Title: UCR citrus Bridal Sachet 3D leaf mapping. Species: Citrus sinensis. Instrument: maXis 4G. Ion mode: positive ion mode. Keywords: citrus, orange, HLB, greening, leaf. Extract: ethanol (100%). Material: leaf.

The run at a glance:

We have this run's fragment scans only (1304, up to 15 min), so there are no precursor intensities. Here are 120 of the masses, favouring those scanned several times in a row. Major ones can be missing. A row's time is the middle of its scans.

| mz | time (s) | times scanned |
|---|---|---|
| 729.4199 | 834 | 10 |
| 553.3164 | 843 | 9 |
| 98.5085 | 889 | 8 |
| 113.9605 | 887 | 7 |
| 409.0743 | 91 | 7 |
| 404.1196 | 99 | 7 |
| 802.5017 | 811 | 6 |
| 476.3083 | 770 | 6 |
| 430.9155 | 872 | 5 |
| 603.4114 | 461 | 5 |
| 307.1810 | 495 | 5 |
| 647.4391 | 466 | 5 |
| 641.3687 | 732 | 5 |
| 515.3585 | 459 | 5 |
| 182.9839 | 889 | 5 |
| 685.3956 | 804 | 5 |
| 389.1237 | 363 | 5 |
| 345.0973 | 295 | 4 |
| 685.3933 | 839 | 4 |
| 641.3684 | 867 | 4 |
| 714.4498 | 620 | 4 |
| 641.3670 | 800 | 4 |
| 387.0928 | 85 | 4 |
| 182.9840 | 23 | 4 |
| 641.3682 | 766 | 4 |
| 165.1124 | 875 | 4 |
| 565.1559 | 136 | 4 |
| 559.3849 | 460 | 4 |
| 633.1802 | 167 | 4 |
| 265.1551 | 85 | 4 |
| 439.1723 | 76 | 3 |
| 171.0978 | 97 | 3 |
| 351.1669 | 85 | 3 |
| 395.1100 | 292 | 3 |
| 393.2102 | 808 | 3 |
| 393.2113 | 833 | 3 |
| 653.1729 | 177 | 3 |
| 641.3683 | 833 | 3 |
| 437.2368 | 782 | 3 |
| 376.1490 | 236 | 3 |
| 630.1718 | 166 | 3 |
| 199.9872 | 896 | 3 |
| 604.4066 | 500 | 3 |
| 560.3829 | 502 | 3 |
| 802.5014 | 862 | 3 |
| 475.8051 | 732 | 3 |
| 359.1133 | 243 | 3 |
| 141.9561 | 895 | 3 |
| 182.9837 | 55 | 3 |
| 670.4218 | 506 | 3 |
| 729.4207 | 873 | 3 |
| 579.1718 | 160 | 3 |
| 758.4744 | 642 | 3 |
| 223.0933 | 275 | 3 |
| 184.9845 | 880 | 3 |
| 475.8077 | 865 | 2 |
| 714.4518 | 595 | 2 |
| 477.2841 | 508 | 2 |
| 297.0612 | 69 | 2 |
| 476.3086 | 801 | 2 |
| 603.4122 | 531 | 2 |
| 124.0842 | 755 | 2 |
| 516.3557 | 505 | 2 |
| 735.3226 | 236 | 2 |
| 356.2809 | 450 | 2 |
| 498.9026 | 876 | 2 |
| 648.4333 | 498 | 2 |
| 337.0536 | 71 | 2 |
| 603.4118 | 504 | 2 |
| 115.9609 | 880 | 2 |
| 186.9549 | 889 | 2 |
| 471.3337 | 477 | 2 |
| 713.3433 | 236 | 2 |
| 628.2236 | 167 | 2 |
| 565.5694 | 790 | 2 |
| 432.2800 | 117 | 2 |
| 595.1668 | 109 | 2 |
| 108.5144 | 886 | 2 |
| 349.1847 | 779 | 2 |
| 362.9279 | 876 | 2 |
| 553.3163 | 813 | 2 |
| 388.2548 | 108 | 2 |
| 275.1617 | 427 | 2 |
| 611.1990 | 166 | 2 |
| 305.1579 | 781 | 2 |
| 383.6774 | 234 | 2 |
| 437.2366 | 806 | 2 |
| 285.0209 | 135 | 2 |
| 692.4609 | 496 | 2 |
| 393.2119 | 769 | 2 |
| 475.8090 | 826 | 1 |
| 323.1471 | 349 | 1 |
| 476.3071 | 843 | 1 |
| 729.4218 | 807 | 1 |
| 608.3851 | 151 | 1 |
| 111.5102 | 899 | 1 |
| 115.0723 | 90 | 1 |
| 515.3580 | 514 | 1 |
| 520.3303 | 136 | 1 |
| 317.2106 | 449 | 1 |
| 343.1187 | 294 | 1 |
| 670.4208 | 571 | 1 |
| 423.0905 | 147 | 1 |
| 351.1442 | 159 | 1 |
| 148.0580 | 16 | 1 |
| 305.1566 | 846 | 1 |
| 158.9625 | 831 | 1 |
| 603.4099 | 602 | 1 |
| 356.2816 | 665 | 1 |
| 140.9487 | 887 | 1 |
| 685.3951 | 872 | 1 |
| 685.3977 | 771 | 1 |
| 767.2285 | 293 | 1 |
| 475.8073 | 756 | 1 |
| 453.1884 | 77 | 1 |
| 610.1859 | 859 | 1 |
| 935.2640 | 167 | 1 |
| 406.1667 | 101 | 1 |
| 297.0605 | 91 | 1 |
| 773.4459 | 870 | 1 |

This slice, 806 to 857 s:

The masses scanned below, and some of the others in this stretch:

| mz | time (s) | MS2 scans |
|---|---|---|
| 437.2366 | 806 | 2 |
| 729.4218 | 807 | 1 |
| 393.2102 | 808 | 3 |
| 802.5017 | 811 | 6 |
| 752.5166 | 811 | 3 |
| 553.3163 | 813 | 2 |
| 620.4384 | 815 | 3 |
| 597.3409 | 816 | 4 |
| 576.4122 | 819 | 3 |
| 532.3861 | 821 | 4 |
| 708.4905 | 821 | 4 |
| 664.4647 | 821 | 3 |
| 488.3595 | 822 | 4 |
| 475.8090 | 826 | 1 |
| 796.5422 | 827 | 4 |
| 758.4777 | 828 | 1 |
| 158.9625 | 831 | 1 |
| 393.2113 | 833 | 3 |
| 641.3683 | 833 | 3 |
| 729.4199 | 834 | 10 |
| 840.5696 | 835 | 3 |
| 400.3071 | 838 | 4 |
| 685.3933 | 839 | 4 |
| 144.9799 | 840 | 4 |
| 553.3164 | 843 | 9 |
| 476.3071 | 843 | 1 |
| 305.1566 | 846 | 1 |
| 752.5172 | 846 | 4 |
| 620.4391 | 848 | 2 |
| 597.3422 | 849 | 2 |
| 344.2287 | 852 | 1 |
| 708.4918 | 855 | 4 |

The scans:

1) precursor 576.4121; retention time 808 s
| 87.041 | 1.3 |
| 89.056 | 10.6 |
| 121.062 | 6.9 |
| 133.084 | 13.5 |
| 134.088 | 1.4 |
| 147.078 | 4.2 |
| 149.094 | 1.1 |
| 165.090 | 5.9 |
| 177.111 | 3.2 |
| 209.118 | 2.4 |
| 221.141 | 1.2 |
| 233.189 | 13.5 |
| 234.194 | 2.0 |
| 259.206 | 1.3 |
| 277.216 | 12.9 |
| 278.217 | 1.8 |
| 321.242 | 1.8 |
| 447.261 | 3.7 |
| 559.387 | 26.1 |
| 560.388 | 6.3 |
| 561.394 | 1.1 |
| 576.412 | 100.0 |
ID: [M+NH4]+ of C30H54O9, probably Anapoe-X-114, CC(C)(C)CC(C)(C)c1ccc(OCCOCCOCCOCCOCCOCCOCCOCCO)cc1. Estimated probability 0.75. Likely class: Benzene and substituted derivatives.
Peak assignments:
576.412 C30H58NO9+ precursor
559.387 C30H55O9+
447.261 C22H39O9+
277.216 C18H29O2+
259.206 C18H27O+
209.118 C12H17O3+
149.094 C10H13O+
Candidates for C30H54O9 [M+NH4]+, with the chance of each:
0.75 Anapoe-X-114, CC(C)(C)CC(C)(C)c1ccc(OCCOCCOCCOCCOCCOCCOCCOCCO)cc1
0.04 CCCCCCCCc1ccc(OCCOCCOCCOCCOCCOCCOCCOCCO)cc1
0.21 something else

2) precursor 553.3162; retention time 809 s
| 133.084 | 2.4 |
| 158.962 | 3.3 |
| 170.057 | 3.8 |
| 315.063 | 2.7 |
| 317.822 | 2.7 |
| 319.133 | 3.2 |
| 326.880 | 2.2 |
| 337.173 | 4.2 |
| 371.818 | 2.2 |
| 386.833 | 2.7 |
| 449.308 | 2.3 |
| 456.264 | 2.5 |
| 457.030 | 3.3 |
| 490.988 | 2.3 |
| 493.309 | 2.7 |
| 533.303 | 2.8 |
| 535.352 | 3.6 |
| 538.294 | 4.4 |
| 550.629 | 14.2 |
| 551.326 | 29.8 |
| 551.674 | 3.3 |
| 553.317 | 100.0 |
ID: Tentative composition C28H50KO8+. Another ion of the same compound would help confirm this.

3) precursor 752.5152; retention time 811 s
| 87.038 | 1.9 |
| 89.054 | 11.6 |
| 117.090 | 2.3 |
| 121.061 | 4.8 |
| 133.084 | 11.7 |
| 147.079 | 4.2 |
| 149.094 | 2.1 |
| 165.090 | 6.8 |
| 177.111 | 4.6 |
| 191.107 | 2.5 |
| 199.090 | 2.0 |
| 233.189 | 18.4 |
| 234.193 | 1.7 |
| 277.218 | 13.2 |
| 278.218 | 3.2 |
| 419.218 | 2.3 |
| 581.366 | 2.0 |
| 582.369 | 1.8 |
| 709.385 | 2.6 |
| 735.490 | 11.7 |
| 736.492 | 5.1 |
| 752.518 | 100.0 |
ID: Ion C38H74NO13+, likely [M+NH4]+ of C38H70O13; structure open. A better scan would help confirm this. Estimated probability 0.87.
Peak assignments:
752.518 C38H74NO13+ precursor
735.490 C38H71O13+
191.107 C12H15O2+
149.094 C10H13O+
147.079 C10H11O+
117.090 C6H13O2+
Candidates for C38H70O13 [M+NH4]+, with the chance of each:
0.25 CC(C)(C)CC(C)(C)c1ccc(OCCOCCOCCOCCOCCOCCOCCOCCOCCOCCOCCOCCO)cc1
0.09 CCCCCCCCc1ccc(OCCOCCOCCOCCOCCOCCOCCOCCOCCOCCOCCOCCO)cc1
0.66 something else

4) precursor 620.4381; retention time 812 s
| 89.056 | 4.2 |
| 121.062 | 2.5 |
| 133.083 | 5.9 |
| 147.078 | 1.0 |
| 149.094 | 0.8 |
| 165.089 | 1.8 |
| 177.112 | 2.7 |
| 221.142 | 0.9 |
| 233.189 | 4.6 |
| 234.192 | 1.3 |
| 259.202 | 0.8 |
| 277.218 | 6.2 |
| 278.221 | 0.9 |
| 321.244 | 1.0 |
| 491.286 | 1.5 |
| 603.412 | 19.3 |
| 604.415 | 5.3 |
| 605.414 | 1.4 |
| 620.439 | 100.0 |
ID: Tentatively Igepal CA, CC(C)(C)CC(C)(C)c1ccc(OCCOCCOCCOCCOCCOCCOCCOCCOCCO)cc1 (C32H58O10, [M+NH4]+). Estimated probability 0.60. Likely class: Benzene and substituted derivatives.
Peak assignments:
620.439 C32H62NO10+ precursor
603.412 C32H59O10+
491.286 C24H43O10+
277.218 C18H29O2+
147.078 C10H11O+
Candidates for C32H58O10 [M+NH4]+, with the chance of each:
0.60 Igepal CA, CC(C)(C)CC(C)(C)c1ccc(OCCOCCOCCOCCOCCOCCOCCOCCOCCO)cc1
0.13 CCCCCCCCc1ccc(OCCOCCOCCOCCOCCOCCOCCOCCOCCO)cc1
0.27 something else

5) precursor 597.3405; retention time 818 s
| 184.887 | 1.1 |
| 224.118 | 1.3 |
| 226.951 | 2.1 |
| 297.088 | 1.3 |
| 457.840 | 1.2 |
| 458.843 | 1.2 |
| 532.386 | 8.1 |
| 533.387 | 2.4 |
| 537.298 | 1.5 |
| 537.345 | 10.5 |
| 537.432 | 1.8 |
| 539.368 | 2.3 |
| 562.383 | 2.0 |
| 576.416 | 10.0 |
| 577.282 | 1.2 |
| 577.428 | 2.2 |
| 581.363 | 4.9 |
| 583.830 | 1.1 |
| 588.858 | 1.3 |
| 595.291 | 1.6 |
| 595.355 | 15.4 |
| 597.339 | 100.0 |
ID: Composition C30H54KO9+; not identified further. Another ion of the same compound would help confirm this.

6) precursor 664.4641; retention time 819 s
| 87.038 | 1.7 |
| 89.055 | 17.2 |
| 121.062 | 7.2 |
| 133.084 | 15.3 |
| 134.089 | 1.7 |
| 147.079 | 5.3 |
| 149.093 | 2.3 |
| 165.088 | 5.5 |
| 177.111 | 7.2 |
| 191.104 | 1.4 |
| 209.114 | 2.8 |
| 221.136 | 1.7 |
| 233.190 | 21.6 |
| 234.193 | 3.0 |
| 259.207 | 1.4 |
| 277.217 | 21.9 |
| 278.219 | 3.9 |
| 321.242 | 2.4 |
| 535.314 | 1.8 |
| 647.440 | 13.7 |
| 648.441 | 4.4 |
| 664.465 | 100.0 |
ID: Tentatively Oxtoxynol-10, CC(C)(C)CC(C)(C)c1ccc(OCCOCCOCCOCCOCCOCCOCCOCCOCCOCCO)cc1 (C34H62O11, [M+NH4]+). Estimated probability 0.58. Likely class: Benzene and substituted derivatives.
Peak assignments:
664.465 C34H66NO11+ precursor
647.440 C34H63O11+
535.314 C26H47O11+
321.242 C20H33O3+
277.217 C18H29O2+
259.207 C18H27O+
221.136 C10H21O5+
209.114 C12H17O3+
191.104 C12H15O2+
147.079 C10H11O+
Candidates for C34H62O11 [M+NH4]+, with the chance of each:
0.58 Oxtoxynol-10, CC(C)(C)CC(C)(C)c1ccc(OCCOCCOCCOCCOCCOCCOCCOCCOCCOCCO)cc1
0.10 CCCCCCCCc1ccc(OCCOCCOCCOCCOCCOCCOCCOCCOCCOCCO)cc1
0.04 CCCCCC(C)(C)c1ccc(OCCOCCOCCOCCOCCOCCOCCOCCOCCOCCO)cc1
0.28 something else

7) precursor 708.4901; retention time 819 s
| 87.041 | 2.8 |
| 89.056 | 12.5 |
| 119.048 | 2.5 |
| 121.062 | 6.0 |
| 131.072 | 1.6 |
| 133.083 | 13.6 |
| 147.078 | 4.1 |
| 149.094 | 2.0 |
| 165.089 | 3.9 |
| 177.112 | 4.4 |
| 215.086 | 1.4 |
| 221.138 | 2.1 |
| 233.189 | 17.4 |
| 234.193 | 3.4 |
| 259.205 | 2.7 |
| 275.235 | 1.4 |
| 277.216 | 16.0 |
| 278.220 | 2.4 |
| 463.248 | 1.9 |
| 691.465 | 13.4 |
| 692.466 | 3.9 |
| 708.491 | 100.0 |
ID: Tentatively Octoxynol-11, CC(C)(C)CC(C)(C)c1ccc(OCCOCCOCCOCCOCCOCCOCCOCCOCCOCCOCCO)cc1 (C36H66O12, [M+NH4]+). Estimated probability 0.50.
Peak assignments:
708.491 C36H70NO12+ precursor
691.465 C36H67O12+
463.248 C22H39O10+
277.216 C18H29O2+
275.235 C19H31O+
259.205 C18H27O+
221.138 C10H21O5+
215.086 C17H11+
149.094 C10H13O+
119.048 C8H7O+
Candidates for C36H66O12 [M+NH4]+, with the chance of each:
0.50 Octoxynol-11, CC(C)(C)CC(C)(C)c1ccc(OCCOCCOCCOCCOCCOCCOCCOCCOCCOCCOCCO)cc1
0.11 CCCCCCCCc1ccc(OCCOCCOCCOCCOCCOCCOCCOCCOCCOCCOCCO)cc1
0.39 something else

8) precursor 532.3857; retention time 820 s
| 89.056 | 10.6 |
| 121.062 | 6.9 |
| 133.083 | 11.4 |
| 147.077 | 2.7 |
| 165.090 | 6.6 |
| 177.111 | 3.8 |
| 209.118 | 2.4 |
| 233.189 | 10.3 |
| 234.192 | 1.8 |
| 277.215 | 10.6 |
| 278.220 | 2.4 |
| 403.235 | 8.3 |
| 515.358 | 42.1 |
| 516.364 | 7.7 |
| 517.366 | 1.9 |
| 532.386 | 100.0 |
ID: [M+NH4]+ of C28H50O8, probably CC(C)(C)CC(C)(C)c1ccc(OCCOCCOCCOCCOCCOCCOCCO)cc1. Estimated probability 0.76. Likely class: Benzene and substituted derivatives.
Peak assignments:
532.386 C28H54NO8+ precursor
515.358 C28H51O8+
277.215 C18H29O2+
209.118 C12H17O3+
Candidates for C28H50O8 [M+NH4]+, with the chance of each:
0.76 CC(C)(C)CC(C)(C)c1ccc(OCCOCCOCCOCCOCCOCCOCCO)cc1
0.04 CCCCCC(C)(C)c1ccc(OCCOCCOCCOCCOCCOCCOCCO)cc1
0.20 something else

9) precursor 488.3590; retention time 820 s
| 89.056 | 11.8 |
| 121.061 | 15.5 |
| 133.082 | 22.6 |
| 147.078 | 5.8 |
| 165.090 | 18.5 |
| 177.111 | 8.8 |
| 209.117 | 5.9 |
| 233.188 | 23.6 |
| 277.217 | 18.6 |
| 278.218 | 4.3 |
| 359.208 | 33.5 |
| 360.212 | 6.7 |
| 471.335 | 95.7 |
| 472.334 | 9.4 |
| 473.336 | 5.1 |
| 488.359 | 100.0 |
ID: Composition C26H50NO7+; not identified further. A better scan would help confirm this.

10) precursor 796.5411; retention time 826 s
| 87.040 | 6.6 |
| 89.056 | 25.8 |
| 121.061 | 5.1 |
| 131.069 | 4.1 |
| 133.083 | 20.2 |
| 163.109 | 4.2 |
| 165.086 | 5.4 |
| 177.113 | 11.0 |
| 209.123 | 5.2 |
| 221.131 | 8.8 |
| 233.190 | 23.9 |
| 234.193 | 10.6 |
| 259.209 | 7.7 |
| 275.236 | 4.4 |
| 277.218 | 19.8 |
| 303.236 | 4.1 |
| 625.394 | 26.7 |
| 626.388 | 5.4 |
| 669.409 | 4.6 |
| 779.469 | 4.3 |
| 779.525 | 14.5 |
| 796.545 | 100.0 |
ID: Composition C40H78NO14+; not identified further. A better scan would help confirm this.

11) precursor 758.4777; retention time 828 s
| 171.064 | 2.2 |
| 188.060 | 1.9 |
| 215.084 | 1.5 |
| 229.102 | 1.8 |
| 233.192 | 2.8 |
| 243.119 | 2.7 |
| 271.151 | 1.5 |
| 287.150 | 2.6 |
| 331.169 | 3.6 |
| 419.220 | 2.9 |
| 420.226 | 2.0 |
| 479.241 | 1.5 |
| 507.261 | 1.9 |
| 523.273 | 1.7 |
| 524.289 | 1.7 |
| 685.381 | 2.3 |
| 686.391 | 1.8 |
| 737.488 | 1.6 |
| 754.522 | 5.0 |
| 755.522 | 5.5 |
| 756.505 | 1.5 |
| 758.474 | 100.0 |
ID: Composition C32H72NO18+; not identified further. Another ion of the same compound would help confirm this.

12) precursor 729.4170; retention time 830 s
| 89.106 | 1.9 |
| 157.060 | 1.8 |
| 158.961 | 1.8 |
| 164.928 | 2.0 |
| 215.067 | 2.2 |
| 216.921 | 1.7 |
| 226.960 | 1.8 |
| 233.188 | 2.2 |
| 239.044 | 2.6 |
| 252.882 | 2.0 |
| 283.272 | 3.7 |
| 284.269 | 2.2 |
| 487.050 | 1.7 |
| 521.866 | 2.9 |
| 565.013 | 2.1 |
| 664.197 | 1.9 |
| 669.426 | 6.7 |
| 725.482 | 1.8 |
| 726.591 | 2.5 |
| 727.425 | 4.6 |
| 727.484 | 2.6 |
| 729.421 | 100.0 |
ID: Composition C36H66KO12+; not identified further. Another ion of the same compound would help confirm this.

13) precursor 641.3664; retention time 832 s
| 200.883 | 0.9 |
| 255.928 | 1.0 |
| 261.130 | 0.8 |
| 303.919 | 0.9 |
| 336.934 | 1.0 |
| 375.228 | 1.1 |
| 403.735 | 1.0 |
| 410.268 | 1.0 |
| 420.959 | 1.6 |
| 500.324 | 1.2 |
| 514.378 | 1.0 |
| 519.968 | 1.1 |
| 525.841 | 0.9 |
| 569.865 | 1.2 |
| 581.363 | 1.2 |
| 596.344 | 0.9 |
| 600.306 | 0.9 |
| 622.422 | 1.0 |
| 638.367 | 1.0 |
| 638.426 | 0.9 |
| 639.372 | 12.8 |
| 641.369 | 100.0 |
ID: Composition C32H58KO10+; not identified further. Another ion of the same compound would help confirm this.

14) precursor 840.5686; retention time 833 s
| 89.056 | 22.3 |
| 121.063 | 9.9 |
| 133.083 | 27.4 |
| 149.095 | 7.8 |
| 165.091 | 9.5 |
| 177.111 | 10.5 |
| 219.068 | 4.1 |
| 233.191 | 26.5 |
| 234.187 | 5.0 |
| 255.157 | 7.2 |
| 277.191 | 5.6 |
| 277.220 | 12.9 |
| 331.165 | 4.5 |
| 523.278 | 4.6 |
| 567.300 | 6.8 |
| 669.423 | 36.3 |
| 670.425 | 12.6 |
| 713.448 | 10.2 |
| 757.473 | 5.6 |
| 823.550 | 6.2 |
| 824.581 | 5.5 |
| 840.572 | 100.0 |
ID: Composition C42H82NO15+; not identified further. A better scan would help confirm this. Estimated probability 0.91.
Peak assignments:
840.572 C42H82NO15+ precursor
567.300 C26H47O13+
523.278 C24H43O12+
331.165 C23H23O2+
255.157 C14H23O4+
149.095 C10H13O+

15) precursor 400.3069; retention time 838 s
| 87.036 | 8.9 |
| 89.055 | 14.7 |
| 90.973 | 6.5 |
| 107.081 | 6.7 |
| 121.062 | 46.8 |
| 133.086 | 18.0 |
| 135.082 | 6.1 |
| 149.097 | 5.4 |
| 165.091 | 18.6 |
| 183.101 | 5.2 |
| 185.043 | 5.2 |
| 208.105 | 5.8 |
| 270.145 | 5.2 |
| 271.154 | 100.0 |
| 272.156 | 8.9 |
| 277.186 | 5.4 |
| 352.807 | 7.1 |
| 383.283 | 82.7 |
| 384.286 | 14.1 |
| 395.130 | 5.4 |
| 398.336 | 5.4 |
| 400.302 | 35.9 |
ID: Composition C22H42NO5+; not identified further. A better scan would help confirm this.

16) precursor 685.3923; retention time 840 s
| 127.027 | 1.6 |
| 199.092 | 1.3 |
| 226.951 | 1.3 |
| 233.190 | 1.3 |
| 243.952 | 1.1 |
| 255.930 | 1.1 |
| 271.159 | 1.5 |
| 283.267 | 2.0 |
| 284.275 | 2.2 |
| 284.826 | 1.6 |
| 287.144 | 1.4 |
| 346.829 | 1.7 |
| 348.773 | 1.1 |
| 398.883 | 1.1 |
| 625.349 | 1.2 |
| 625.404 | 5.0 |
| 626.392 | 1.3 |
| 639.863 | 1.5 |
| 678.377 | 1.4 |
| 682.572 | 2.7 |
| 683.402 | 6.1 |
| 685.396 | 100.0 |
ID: Composition C34H62KO11+; not identified further. Another ion of the same compound would help confirm this.

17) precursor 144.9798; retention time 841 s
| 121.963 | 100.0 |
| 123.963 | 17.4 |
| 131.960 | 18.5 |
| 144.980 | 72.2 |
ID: Reads as inorganic or metal-containing ion. Estimated probability 0.80.

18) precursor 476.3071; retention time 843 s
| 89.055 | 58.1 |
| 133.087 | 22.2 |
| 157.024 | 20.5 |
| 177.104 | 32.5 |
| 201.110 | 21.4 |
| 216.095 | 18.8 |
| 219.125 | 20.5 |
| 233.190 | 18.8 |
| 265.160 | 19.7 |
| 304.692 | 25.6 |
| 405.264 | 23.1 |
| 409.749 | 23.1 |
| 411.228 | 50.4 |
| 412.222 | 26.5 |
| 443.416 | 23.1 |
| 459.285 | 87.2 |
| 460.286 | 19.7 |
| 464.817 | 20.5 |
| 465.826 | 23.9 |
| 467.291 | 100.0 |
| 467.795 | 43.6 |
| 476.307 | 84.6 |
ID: Tentative composition C20H46NO11+. A better scan would help confirm this. Some main peaks are unassigned, so the spectrum may be mixed.

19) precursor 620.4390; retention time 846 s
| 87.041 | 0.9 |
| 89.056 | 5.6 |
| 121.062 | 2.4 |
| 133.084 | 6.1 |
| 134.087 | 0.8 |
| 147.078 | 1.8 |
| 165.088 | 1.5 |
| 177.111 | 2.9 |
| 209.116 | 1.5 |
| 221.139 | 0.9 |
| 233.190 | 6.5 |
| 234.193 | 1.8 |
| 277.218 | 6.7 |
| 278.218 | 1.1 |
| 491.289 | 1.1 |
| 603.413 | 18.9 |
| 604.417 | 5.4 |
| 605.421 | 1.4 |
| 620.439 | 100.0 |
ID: Tentatively Igepal CA, CC(C)(C)CC(C)(C)c1ccc(OCCOCCOCCOCCOCCOCCOCCOCCOCCO)cc1 (C32H58O10, [M+NH4]+). Estimated probability 0.60.
Peak assignments:
620.439 C32H62NO10+ precursor
603.413 C32H59O10+
277.218 C18H29O2+
221.139 C10H21O5+
209.116 C12H17O3+
Candidates for C32H58O10 [M+NH4]+, with the chance of each:
0.60 Igepal CA, CC(C)(C)CC(C)(C)c1ccc(OCCOCCOCCOCCOCCOCCOCCOCCOCCO)cc1
0.13 CCCCCCCCc1ccc(OCCOCCOCCOCCOCCOCCOCCOCCOCCO)cc1
0.27 something else

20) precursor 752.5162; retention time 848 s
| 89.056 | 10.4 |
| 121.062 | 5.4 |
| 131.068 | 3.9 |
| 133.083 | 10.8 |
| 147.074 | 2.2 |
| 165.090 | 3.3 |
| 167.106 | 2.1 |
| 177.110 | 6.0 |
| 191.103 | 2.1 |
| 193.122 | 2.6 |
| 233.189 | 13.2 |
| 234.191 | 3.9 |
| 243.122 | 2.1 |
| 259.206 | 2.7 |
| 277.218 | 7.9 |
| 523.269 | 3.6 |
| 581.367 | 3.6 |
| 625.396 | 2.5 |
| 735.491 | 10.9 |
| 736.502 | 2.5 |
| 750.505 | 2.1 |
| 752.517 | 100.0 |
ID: Tentative composition C38H74NO13+. Estimated probability 0.63.
Peak assignments:
752.517 C38H74NO13+ precursor
735.491 C38H71O13+
523.269 C24H43O12+
277.218 C18H29O2+
259.206 C18H27O+
243.122 C12H19O5+
193.122 C12H17O2+
167.106 C10H15O2+
131.068 C6H11O3+

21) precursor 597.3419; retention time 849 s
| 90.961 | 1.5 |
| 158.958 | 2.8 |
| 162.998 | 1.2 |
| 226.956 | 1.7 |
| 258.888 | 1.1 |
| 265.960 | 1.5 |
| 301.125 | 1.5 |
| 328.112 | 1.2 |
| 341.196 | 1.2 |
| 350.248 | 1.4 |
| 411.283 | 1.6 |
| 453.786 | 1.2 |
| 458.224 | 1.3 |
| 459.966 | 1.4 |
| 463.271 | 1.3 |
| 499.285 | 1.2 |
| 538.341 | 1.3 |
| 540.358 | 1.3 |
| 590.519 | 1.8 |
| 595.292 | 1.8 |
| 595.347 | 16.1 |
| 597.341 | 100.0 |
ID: Composition C30H54KO9+; not identified further. Another ion of the same compound would help confirm this.

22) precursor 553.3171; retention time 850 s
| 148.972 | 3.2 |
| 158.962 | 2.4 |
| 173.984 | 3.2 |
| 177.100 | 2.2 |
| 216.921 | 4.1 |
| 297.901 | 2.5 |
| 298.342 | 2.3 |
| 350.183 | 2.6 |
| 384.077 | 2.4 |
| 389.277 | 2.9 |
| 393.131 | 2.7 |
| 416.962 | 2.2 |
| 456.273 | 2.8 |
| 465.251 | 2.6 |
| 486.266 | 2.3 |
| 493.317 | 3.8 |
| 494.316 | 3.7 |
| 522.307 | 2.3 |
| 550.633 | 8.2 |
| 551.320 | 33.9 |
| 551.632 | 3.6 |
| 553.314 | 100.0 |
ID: Tentative composition C28H50KO8+. Another ion of the same compound would help confirm this.

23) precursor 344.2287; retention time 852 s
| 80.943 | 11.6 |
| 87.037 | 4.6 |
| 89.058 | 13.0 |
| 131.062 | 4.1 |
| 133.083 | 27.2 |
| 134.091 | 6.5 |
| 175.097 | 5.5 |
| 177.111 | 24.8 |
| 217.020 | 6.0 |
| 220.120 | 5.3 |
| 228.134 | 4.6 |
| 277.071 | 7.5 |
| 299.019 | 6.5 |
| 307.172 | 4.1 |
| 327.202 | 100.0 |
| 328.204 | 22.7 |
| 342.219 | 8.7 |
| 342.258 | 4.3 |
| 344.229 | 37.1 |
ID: [M+NH4]+ of C14H30O8, probably heptaethylene glycol, OCCOCCOCCOCCOCCOCCOCCO. A better scan would help confirm this. Estimated probability 0.89.
Peak assignments:
344.229 C14H34NO8+ precursor
327.202 C14H31O8+
175.097 C8H15O4+
89.058 C4H9O2+
Candidates for C14H30O8 [M+NH4]+, with the chance of each:
0.89 heptaethylene glycol, OCCOCCOCCOCCOCCOCCOCCO
0.11 something else

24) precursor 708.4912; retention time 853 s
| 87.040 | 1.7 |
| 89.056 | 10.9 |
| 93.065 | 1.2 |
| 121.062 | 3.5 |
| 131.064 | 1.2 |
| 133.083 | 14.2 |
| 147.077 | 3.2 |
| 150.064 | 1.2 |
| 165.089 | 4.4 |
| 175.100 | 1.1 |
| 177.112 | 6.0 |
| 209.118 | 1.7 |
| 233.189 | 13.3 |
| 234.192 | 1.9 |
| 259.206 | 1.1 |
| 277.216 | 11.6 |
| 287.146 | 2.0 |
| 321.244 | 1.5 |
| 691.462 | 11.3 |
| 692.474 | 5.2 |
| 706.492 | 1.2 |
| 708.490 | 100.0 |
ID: Composition C36H70NO12+; not identified further. Estimated probability 0.98.
Peak assignments:
708.490 C36H70NO12+ precursor
691.462 C36H67O12+
287.146 C14H23O6+
277.216 C18H29O2+
259.206 C18H27O+
209.118 C12H17O3+

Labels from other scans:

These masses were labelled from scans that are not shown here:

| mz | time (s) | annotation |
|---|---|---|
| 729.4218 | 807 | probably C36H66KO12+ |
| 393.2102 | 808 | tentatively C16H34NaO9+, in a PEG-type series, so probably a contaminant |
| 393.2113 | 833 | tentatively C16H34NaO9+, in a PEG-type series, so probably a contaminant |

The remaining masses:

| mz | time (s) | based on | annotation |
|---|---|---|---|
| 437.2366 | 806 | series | probably a PEG-type polymer or detergent, one of a series with steps of C2H4O |
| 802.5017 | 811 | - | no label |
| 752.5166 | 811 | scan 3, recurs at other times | probably C38H70O13 [M+NH4]+ (perhaps background, or a peak's tail) |
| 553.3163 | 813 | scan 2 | tentatively C28H50KO8+ |
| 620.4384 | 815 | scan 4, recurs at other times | tentatively Igepal CA, C32H58O10 [M+NH4]+, usually a lab contaminant (perhaps background, or a peak's tail) |
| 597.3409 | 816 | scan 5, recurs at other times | probably C30H54KO9+ (perhaps background, or a peak's tail) |
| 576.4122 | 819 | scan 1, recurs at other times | likely Anapoe-X-114, C30H54O9 [M+NH4]+, usually a lab contaminant (perhaps background, or a peak's tail) |
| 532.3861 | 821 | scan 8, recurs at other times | likely CC(C)(C)CC(C)(C)c1ccc(OCCOCCOCCOCCOCCOCCOCCO)cc1, C28H50O8 [M+NH4]+, usually a lab contaminant (perhaps background, or a peak's tail) |
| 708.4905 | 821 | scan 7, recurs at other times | tentatively Octoxynol-11, C36H66O12 [M+NH4]+, usually a lab contaminant (perhaps background, or a peak's tail) |
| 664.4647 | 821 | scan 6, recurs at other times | tentatively Oxtoxynol-10, C34H62O11 [M+NH4]+, usually a lab contaminant (perhaps background, or a peak's tail) |
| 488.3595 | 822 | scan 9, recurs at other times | probably C26H50NO7+ (perhaps background, or a peak's tail) |
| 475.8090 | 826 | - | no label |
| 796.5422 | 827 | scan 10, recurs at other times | probably C40H78NO14+ (perhaps background, or a peak's tail) |
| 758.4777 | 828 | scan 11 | probably C32H72NO18+ |
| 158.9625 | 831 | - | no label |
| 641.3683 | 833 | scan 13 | probably C32H58KO10+ |
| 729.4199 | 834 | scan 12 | probably C36H66KO12+ |
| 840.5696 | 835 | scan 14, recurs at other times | probably C42H82NO15+ (perhaps background, or a peak's tail) |
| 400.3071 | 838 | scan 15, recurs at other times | probably C22H42NO5+ (perhaps background, or a peak's tail) |
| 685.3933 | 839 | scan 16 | probably C34H62KO11+ |
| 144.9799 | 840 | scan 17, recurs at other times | probably an inorganic or metal-containing ion (perhaps background, or a peak's tail) |
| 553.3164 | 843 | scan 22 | tentatively C28H50KO8+ |
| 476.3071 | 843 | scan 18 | tentatively C20H46NO11+ (the spectrum may be mixed) |
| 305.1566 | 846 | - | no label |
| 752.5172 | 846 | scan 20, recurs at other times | tentatively C38H74NO13+ (perhaps background, or a peak's tail) |
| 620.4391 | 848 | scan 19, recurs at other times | tentatively Igepal CA, C32H58O10 [M+NH4]+, usually a lab contaminant (perhaps background, or a peak's tail) |
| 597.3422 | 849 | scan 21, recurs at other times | probably C30H54KO9+ (perhaps background, or a peak's tail) |
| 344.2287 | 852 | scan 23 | likely heptaethylene glycol, C14H30O8 [M+NH4]+, usually a lab contaminant |
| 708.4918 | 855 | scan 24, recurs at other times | C36H70NO12+ (perhaps background, or a peak's tail) |